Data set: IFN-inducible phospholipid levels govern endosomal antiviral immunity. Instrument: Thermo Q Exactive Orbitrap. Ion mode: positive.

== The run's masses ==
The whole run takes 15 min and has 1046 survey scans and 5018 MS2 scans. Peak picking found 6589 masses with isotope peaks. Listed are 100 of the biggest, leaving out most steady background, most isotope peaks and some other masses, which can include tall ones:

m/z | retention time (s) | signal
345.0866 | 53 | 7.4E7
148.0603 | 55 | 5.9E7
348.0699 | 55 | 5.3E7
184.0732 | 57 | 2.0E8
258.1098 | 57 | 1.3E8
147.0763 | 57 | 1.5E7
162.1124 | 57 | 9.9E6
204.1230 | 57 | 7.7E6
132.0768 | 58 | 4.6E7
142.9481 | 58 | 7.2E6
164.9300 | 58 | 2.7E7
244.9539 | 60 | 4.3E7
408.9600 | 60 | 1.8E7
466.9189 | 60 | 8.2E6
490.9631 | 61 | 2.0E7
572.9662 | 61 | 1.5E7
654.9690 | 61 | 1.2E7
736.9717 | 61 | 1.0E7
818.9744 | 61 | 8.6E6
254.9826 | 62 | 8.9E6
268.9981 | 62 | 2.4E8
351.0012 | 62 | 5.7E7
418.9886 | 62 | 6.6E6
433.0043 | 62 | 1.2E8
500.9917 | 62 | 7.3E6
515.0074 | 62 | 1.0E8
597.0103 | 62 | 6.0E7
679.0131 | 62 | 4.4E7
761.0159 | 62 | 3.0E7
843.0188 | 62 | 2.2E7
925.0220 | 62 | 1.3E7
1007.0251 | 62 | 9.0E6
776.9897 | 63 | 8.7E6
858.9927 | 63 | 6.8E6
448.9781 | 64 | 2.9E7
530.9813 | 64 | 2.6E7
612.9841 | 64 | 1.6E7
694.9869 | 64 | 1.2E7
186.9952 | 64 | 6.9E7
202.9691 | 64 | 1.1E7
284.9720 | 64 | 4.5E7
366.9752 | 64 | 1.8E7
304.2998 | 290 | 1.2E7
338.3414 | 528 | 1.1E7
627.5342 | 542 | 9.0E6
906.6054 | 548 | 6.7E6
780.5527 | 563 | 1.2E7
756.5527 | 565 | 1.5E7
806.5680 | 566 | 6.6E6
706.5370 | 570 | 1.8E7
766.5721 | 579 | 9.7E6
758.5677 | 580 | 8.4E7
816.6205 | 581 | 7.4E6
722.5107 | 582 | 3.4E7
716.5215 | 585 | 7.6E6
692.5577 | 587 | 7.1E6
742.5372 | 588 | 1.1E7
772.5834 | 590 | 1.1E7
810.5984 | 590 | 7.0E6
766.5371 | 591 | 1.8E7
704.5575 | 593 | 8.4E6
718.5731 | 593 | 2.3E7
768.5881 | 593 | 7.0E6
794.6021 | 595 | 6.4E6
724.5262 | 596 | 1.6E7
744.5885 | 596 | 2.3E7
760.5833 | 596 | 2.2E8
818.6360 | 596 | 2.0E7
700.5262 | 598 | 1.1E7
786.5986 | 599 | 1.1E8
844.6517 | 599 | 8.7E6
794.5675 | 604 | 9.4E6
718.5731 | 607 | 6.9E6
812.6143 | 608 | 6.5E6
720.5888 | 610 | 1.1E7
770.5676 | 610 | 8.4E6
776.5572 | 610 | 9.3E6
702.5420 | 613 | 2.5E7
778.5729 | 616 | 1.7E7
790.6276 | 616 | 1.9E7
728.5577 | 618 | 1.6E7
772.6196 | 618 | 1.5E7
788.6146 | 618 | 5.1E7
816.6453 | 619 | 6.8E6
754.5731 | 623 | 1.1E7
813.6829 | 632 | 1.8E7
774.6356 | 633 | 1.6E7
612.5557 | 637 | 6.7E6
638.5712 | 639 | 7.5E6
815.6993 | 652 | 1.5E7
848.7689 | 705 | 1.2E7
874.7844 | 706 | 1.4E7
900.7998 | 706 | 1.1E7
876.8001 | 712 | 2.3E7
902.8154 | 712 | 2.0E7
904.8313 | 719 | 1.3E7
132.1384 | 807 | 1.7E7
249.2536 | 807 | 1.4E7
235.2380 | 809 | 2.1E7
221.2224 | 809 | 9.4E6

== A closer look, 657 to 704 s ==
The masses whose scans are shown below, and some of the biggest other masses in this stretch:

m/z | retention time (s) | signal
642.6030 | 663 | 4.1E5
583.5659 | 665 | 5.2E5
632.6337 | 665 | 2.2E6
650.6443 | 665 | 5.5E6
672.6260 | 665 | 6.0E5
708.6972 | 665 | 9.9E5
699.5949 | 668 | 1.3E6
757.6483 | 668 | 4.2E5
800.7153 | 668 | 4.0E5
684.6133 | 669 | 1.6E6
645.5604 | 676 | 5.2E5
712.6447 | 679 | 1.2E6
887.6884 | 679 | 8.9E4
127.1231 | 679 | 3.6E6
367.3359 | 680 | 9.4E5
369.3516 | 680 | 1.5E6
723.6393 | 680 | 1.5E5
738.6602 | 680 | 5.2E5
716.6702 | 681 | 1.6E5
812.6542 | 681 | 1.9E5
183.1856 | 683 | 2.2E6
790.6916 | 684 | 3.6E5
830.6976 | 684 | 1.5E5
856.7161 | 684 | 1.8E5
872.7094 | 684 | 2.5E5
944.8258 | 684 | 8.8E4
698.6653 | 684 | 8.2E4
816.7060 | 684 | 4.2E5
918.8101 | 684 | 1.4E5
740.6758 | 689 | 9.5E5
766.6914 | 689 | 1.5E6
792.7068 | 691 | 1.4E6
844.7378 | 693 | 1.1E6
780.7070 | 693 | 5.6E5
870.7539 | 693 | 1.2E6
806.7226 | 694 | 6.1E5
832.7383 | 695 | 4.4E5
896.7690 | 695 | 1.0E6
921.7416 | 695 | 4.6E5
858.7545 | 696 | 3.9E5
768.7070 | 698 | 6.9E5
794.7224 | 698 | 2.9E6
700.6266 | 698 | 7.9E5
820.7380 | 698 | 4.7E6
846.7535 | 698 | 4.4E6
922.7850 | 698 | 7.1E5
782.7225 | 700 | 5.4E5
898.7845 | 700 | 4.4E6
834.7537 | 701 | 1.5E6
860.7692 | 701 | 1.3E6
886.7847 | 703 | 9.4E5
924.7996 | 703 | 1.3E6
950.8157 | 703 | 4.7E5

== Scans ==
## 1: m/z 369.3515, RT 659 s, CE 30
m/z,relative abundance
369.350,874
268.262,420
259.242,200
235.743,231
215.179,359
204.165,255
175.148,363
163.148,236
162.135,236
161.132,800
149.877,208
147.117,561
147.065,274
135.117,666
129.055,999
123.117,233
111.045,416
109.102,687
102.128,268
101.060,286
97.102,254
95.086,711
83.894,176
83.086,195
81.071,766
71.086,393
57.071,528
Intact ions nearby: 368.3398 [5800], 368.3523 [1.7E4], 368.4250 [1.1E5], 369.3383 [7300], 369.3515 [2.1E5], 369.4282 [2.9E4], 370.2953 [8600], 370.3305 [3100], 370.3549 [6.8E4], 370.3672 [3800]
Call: The ion is C27H45+. Possibly formed in the source.
Assigned peaks: m/z 57.071 C4H9+; m/z 71.086 C5H11+; m/z 81.071 C6H9+; m/z 83.086 C6H11+; m/z 95.086 C7H11+; m/z 97.102 C7H13+; m/z 109.102 C8H13+; m/z 123.117 C9H15+; m/z 135.117 C10H15+; m/z 147.117 C11H15+; m/z 161.132 C12H17+; m/z 163.148 C12H19+; m/z 175.148 C13H19+; m/z 215.179 C16H23+; m/z 259.242 C19H31+; m/z 369.350 C27H45+ precursor

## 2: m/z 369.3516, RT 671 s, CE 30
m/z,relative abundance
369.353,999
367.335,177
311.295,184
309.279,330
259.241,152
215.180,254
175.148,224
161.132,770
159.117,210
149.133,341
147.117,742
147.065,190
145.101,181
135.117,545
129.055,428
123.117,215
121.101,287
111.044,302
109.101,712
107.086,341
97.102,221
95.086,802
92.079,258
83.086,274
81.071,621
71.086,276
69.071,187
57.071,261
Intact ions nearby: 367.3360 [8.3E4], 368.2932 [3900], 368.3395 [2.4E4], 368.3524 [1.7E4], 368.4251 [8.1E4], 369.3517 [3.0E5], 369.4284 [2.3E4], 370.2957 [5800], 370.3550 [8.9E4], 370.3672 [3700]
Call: The ion is C27H45+. Likely class: Steroids and steroid derivatives.
Assigned peaks: m/z 57.071 C4H9+; m/z 69.071 C5H9+; m/z 71.086 C5H11+; m/z 81.071 C6H9+; m/z 83.086 C6H11+; m/z 95.086 C7H11+; m/z 97.102 C7H13+; m/z 107.086 C8H11+; m/z 109.101 C8H13+; m/z 121.101 C9H13+; m/z 123.117 C9H15+; m/z 135.117 C10H15+; m/z 145.101 C11H13+; m/z 147.117 C11H15+; m/z 149.133 C11H17+; m/z 159.117 C12H15+; m/z 161.132 C12H17+; m/z 175.148 C13H19+; m/z 215.180 C16H23+; m/z 369.353 C27H45+ precursor

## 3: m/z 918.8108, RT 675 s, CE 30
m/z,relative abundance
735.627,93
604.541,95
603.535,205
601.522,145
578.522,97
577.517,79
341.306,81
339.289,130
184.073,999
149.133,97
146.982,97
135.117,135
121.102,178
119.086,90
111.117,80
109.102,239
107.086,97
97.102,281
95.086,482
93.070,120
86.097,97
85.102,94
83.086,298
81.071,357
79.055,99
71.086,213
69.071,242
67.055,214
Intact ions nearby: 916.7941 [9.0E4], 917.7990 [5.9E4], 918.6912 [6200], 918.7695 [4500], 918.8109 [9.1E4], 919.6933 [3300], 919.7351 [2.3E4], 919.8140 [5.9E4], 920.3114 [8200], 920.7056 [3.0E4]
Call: Low-mass fragments fit 149.133 C11H17+, 135.117 C10H15+, 121.102 C9H13+, 119.086 C9H11+, 111.117 C8H15+, 109.102 C8H13+, 107.086 C8H11+, 97.102 C7H13+, 95.086 C7H11+, 93.070 C7H9+, 86.097 C5H12N+, 85.102 C6H13+, 83.086 C6H11+, 81.071 C6H9+, 79.055 C6H7+, 71.086 C5H11+, 69.071 C5H9+, 67.055 C5H7+. No confident formula. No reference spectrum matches.

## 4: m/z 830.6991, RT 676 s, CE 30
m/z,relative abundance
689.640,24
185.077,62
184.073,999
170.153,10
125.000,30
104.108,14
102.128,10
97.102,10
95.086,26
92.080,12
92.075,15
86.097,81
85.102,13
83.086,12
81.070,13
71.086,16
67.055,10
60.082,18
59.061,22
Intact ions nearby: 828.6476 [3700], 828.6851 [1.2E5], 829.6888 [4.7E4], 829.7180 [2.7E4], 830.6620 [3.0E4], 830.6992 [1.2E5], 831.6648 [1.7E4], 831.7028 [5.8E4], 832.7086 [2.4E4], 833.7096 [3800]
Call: Level 3: PC O-40:1 | C48H96NO7P | [M+H]+. Only the total of carbons and double bonds is known.
Assigned peaks: m/z 86.097 C5H12N+; m/z 184.073 C5H15NO4P+

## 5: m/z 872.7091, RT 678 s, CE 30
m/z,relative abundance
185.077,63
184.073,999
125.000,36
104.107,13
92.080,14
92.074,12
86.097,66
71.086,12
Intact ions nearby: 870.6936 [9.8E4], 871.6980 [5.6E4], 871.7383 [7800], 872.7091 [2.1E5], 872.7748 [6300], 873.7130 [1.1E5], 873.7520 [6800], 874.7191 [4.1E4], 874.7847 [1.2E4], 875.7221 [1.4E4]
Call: Fragments are those of a phosphatidylcholine. Mass fits PC 42:1, C50H98NO8P, as [M+H]+. Only the total of carbons and double bonds is known.
Assigned peaks: m/z 86.097 C5H12N+; m/z 184.073 C5H15NO4P+

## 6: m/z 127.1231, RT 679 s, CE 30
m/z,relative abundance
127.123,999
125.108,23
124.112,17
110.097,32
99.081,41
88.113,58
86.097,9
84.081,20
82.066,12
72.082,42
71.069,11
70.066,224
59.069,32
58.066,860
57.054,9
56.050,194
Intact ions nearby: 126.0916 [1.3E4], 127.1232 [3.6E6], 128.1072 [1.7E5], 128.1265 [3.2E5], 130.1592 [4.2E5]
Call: The ion is C7H15N2+.
Assigned peaks: m/z 56.050 C3H6N+; m/z 58.066 C3H8N+; m/z 70.066 C4H8N+; m/z 72.082 C4H10N+; m/z 88.113 C5H14N+; m/z 127.123 C7H15N2+ precursor

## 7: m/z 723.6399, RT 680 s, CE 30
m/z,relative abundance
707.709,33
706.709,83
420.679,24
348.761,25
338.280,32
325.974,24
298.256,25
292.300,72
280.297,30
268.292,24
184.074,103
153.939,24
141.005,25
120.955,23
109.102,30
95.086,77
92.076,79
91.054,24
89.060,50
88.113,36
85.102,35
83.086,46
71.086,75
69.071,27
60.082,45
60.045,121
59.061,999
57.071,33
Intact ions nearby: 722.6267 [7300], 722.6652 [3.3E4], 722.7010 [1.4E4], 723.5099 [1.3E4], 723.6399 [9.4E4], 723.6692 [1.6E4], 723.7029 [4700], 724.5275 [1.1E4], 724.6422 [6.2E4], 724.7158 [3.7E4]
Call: Low-mass fragments fit 95.086 C7H11+, 71.086 C5H11+, 60.045 C2H6NO+, 59.061 C2H7N2+. No confident formula. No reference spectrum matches.

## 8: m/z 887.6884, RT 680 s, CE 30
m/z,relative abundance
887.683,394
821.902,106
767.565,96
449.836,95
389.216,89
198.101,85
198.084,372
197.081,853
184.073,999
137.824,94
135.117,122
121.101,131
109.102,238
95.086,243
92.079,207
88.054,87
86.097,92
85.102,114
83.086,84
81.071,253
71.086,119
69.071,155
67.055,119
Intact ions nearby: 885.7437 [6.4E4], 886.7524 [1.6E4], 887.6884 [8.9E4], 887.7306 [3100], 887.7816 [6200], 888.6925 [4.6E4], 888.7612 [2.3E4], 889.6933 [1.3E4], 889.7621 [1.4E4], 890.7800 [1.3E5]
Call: Low-mass fragments fit 121.101 C9H13+, 109.102 C8H13+, 95.086 C7H11+, 86.097 C5H12N+, 85.102 C6H13+, 83.086 C6H11+, 81.071 C6H9+, 71.086 C5H11+, 69.071 C5H9+, 67.055 C5H7+. No confident formula. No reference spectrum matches.

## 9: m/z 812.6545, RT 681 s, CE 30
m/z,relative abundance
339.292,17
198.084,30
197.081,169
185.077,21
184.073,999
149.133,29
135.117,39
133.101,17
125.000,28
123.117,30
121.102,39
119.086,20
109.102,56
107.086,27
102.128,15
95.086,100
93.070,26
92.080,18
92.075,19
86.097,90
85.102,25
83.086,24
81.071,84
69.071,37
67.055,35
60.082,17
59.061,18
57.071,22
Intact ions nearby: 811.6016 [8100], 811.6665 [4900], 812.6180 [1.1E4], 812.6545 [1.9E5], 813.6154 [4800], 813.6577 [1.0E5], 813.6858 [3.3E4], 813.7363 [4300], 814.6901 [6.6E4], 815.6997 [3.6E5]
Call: Level 4: C47H91NO7P+.
Assigned peaks: m/z 81.071 C6H9+; m/z 86.097 C5H12N+; m/z 95.086 C7H11+; m/z 109.102 C8H13+; m/z 184.073 C5H15NO4P+; m/z 197.081 C10H13O4+

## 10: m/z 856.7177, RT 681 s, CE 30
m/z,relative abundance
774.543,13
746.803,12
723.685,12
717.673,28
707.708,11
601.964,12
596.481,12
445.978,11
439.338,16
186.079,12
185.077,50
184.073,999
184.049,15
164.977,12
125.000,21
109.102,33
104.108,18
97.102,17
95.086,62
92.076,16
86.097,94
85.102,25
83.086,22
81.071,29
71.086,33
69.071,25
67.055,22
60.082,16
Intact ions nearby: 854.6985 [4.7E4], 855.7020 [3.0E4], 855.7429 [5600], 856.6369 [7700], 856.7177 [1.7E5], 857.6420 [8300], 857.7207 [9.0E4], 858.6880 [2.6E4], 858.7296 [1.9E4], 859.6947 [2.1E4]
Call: Lipid: PC O-42:2 (C50H98NO7P, [M+H]+).
Assigned peaks: m/z 86.097 C5H12N+; m/z 95.086 C7H11+; m/z 184.073 C5H15NO4P+

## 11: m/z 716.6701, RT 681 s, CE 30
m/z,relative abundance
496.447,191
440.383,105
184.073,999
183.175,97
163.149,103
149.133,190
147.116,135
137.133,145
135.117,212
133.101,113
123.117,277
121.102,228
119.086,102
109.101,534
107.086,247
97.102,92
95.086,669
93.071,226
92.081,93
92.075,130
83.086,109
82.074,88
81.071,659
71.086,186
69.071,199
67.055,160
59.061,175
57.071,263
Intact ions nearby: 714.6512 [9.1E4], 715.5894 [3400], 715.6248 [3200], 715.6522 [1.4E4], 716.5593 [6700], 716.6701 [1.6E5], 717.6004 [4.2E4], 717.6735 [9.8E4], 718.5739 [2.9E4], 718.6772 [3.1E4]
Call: Low-mass fragments fit 163.149 C12H19+, 149.133 C11H17+, 137.133 C10H17+, 135.117 C10H15+, 133.101 C10H13+, 123.117 C9H15+, 121.102 C9H13+, 119.086 C9H11+, 109.101 C8H13+, 107.086 C8H11+, 97.102 C7H13+, 95.086 C7H11+, 93.071 C7H9+, 83.086 C6H11+, 81.071 C6H9+, 71.086 C5H11+, 69.071 C5H9+, 67.055 C5H7+, 59.061 C2H7N2+, 57.071 C4H9+. No confident formula. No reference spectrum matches.

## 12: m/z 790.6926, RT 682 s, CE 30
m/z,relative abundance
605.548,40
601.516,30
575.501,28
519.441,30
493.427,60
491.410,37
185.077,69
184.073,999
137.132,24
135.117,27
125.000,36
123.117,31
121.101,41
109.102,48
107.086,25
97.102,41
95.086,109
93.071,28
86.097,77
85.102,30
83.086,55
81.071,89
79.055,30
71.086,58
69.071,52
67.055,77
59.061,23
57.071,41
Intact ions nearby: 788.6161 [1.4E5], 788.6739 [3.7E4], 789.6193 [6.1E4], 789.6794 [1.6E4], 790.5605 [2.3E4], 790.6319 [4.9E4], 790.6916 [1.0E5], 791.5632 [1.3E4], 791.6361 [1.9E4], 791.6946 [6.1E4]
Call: Low-mass fragments fit 95.086 C7H11+, 86.097 C5H12N+, 83.086 C6H11+, 81.071 C6H9+, 71.086 C5H11+, 69.071 C5H9+, 67.055 C5H7+. No confident formula. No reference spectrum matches.

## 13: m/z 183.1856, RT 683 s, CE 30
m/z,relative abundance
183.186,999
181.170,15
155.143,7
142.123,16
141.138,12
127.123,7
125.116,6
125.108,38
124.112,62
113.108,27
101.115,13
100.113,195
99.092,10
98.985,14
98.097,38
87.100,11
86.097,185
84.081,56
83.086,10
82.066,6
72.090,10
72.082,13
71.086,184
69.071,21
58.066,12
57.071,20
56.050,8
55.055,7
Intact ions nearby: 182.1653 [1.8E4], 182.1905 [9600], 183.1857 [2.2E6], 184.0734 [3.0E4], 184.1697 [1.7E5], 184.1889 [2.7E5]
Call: The ion is C11H23N2+.
Assigned peaks: m/z 56.050 C3H6N+; m/z 57.071 C4H9+; m/z 58.066 C3H8N+; m/z 69.071 C5H9+; m/z 71.086 C5H11+; m/z 72.082 C4H10N+; m/z 83.086 C6H11+; m/z 84.081 C5H10N+; m/z 86.097 C5H12N+; m/z 98.097 C6H12N+; m/z 99.092 C5H11N2+; m/z 100.113 C6H14N+; m/z 113.108 C6H13N2+; m/z 124.112 C8H14N+; m/z 125.108 C7H13N2+; m/z 141.138 C8H17N2+; m/z 183.186 C11H23N2+ precursor

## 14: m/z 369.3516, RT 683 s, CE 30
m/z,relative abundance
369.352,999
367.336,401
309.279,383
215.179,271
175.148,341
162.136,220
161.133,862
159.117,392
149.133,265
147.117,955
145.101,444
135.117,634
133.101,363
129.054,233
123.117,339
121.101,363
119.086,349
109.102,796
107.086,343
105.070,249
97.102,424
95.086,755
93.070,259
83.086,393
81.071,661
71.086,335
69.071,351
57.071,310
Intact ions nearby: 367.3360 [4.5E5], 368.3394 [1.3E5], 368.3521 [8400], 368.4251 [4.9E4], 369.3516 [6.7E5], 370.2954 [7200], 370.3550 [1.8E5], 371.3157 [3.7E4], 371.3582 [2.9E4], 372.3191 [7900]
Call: The ion is C27H45+. Possibly formed in the source.
Assigned peaks: m/z 57.071 C4H9+; m/z 69.071 C5H9+; m/z 71.086 C5H11+; m/z 81.071 C6H9+; m/z 83.086 C6H11+; m/z 93.070 C7H9+; m/z 95.086 C7H11+; m/z 97.102 C7H13+; m/z 105.070 C8H9+; m/z 107.086 C8H11+; m/z 109.102 C8H13+; m/z 119.086 C9H11+; m/z 121.101 C9H13+; m/z 123.117 C9H15+; m/z 133.101 C10H13+; m/z 135.117 C10H15+; m/z 145.101 C11H13+; m/z 147.117 C11H15+; m/z 149.133 C11H17+; m/z 159.117 C12H15+; m/z 161.133 C12H17+; m/z 175.148 C13H19+; m/z 369.352 C27H45+ precursor

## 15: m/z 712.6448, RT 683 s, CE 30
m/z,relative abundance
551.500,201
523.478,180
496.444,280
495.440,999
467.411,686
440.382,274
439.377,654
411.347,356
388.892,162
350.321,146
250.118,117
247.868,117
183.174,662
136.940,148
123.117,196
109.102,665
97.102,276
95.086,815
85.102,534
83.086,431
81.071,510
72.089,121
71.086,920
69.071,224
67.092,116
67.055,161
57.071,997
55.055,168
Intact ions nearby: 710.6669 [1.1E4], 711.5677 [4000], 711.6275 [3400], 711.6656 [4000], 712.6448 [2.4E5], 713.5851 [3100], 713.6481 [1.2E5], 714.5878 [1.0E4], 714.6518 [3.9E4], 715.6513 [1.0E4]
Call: triacylglycerol; TG 40:0; C43H82O6; [M+NH4]+.
Assigned peaks: m/z 55.055 C4H7+; m/z 57.071 C4H9+; m/z 67.055 C5H7+; m/z 69.071 C5H9+; m/z 71.086 C5H11+; m/z 81.071 C6H9+; m/z 83.086 C6H11+; m/z 85.102 C6H13+; m/z 95.086 C7H11+; m/z 97.102 C7H13+; m/z 109.102 C8H13+; m/z 123.117 C9H15+; m/z 183.174 C12H23O+; m/z 411.347 C25H47O4+; m/z 467.411 C29H55O4+

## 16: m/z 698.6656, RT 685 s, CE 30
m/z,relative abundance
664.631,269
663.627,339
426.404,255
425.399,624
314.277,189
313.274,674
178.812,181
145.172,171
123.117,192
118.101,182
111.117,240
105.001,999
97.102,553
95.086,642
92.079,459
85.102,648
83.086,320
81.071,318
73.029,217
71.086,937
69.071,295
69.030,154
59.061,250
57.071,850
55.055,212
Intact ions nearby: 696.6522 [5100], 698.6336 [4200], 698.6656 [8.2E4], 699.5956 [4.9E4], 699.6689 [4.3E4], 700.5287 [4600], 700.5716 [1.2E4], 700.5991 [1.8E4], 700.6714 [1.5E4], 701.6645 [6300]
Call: diacylglycerol; DG 16:0_24:0; C43H84O5; [M+NH4]+. The spectrum gives chain length, not branching or attachment site.
Assigned peaks: m/z 55.055 C4H7+; m/z 57.071 C4H9+; m/z 69.071 C5H9+; m/z 71.086 C5H11+; m/z 73.029 C3H5O2+; m/z 81.071 C6H9+; m/z 83.086 C6H11+; m/z 85.102 C6H13+; m/z 95.086 C7H11+; m/z 97.102 C7H13+; m/z 111.117 C8H15+; m/z 123.117 C9H15+; m/z 313.274 C19H37O3+; m/z 425.399 C27H53O3+

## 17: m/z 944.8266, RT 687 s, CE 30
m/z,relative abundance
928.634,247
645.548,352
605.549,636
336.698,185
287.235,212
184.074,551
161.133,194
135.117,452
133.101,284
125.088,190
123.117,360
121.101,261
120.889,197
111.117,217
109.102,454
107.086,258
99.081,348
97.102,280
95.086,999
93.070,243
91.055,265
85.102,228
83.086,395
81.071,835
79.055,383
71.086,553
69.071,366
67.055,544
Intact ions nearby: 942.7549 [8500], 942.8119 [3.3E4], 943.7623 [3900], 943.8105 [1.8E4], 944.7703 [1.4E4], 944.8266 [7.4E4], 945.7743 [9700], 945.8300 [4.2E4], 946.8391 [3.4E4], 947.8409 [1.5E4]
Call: Low-mass fragments fit 161.133 C12H17+, 135.117 C10H15+, 133.101 C10H13+, 123.117 C9H15+, 121.101 C9H13+, 111.117 C8H15+, 109.102 C8H13+, 107.086 C8H11+, 99.081 C6H11O+, 97.102 C7H13+, 95.086 C7H11+, 93.070 C7H9+, 91.055 C7H7+, 85.102 C6H13+, 83.086 C6H11+, 81.071 C6H9+, 79.055 C6H7+, 71.086 C5H11+, 69.071 C5H9+, 67.055 C5H7+. Often a marker: 91.055 (benzyl or tropylium); isomers are possible. No confident formula. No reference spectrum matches.

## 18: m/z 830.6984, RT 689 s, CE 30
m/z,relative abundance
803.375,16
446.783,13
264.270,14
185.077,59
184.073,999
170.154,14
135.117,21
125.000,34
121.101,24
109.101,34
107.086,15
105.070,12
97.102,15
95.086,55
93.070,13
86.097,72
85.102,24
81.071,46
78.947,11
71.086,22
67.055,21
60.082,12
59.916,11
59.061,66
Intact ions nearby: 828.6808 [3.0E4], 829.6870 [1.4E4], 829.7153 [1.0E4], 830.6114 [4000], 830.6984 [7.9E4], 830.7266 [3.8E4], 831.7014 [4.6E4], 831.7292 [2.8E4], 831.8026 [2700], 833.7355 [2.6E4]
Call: Level 3: PC O-40:1 | C48H96NO7P | [M+H]+. Sum composition; the individual chains are not resolved.
Assigned peaks: m/z 81.071 C6H9+; m/z 86.097 C5H12N+; m/z 95.086 C7H11+; m/z 184.073 C5H15NO4P+

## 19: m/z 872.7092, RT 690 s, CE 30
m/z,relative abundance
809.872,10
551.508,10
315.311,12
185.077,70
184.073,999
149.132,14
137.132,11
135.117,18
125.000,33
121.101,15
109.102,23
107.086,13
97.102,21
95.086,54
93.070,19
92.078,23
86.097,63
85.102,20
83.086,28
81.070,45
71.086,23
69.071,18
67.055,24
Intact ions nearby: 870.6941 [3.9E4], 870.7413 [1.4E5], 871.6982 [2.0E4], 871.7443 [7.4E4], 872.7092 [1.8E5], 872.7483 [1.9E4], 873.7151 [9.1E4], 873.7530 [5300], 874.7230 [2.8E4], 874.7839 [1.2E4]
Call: Level 3: PC 42:1 | C50H98NO8P | [M+H]+.
Assigned peaks: m/z 81.070 C6H9+; m/z 86.097 C5H12N+; m/z 95.086 C7H11+; m/z 184.073 C5H15NO4P+

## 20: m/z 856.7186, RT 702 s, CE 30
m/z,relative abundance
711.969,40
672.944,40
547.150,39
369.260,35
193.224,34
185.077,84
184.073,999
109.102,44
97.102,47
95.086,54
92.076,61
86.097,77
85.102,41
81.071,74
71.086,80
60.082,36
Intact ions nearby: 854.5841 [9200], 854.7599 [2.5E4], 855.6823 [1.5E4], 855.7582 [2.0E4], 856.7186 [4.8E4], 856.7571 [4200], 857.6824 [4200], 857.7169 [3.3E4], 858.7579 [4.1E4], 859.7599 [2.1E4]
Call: ether phosphatidylcholine; PC O-42:2; C50H98NO7P; [M+H]+.
Assigned peaks: m/z 71.086 C5H11+; m/z 81.071 C6H9+; m/z 85.102 C6H13+; m/z 86.097 C5H12N+; m/z 95.086 C7H11+; m/z 97.102 C7H13+; m/z 109.102 C8H13+; m/z 184.073 C5H15NO4P+

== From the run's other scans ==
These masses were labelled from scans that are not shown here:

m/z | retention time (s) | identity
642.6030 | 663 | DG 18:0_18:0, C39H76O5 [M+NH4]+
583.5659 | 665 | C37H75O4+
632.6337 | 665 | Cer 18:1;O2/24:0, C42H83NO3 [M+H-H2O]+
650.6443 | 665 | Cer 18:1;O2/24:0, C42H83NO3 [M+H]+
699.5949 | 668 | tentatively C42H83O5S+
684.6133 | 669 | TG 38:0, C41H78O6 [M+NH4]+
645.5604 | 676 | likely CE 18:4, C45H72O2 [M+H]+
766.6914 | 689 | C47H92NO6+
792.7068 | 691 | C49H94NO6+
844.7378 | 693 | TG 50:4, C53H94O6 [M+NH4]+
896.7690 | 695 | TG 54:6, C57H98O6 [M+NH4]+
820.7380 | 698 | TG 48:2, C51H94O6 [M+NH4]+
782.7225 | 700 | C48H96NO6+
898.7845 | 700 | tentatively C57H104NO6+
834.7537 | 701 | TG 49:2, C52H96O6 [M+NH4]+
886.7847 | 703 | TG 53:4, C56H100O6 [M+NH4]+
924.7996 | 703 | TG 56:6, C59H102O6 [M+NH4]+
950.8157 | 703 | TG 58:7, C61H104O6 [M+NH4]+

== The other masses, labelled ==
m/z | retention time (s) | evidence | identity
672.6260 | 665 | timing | probably [M+Na]+ of the molecule that gives 650.6443 (Cer 18:1;O2/24:0)
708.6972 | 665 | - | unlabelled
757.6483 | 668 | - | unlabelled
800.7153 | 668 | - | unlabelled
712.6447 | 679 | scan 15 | TG 40:0, C43H82O6 [M+NH4]+
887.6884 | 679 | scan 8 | unlabelled
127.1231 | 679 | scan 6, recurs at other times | C7H15N2+ (perhaps background, or a peak's tail)
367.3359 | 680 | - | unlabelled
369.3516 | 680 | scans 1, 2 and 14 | C27H45+
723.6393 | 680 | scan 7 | unlabelled
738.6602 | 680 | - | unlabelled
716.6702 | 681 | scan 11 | unlabelled
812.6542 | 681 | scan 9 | C47H91NO7P+
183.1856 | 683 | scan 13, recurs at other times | C11H23N2+ (perhaps background, or a peak's tail)
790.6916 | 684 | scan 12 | unlabelled
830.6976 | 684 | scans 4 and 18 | PC O-40:1, C48H96NO7P [M+H]+
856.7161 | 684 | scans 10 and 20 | PC O-42:2, C50H98NO7P [M+H]+
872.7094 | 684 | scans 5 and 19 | PC 42:1, C50H98NO8P [M+H]+
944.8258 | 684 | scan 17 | unlabelled
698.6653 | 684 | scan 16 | DG 16:0_24:0, C43H84O5 [M+NH4]+
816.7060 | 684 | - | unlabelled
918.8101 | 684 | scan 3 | unlabelled
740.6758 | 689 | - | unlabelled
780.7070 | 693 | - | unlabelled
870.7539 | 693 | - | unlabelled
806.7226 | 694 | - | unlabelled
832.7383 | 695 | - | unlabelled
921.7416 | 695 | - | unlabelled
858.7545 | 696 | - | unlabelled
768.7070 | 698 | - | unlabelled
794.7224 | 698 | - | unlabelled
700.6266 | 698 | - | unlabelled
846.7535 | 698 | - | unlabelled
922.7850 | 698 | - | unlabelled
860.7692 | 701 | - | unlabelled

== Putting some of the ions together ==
- At 665 s, 2 masses probably come from one molecule, Cer 18:1;O2/24:0 (C42H83NO3): 650.6443 [M+H]+ and 672.6260 [M+Na]+.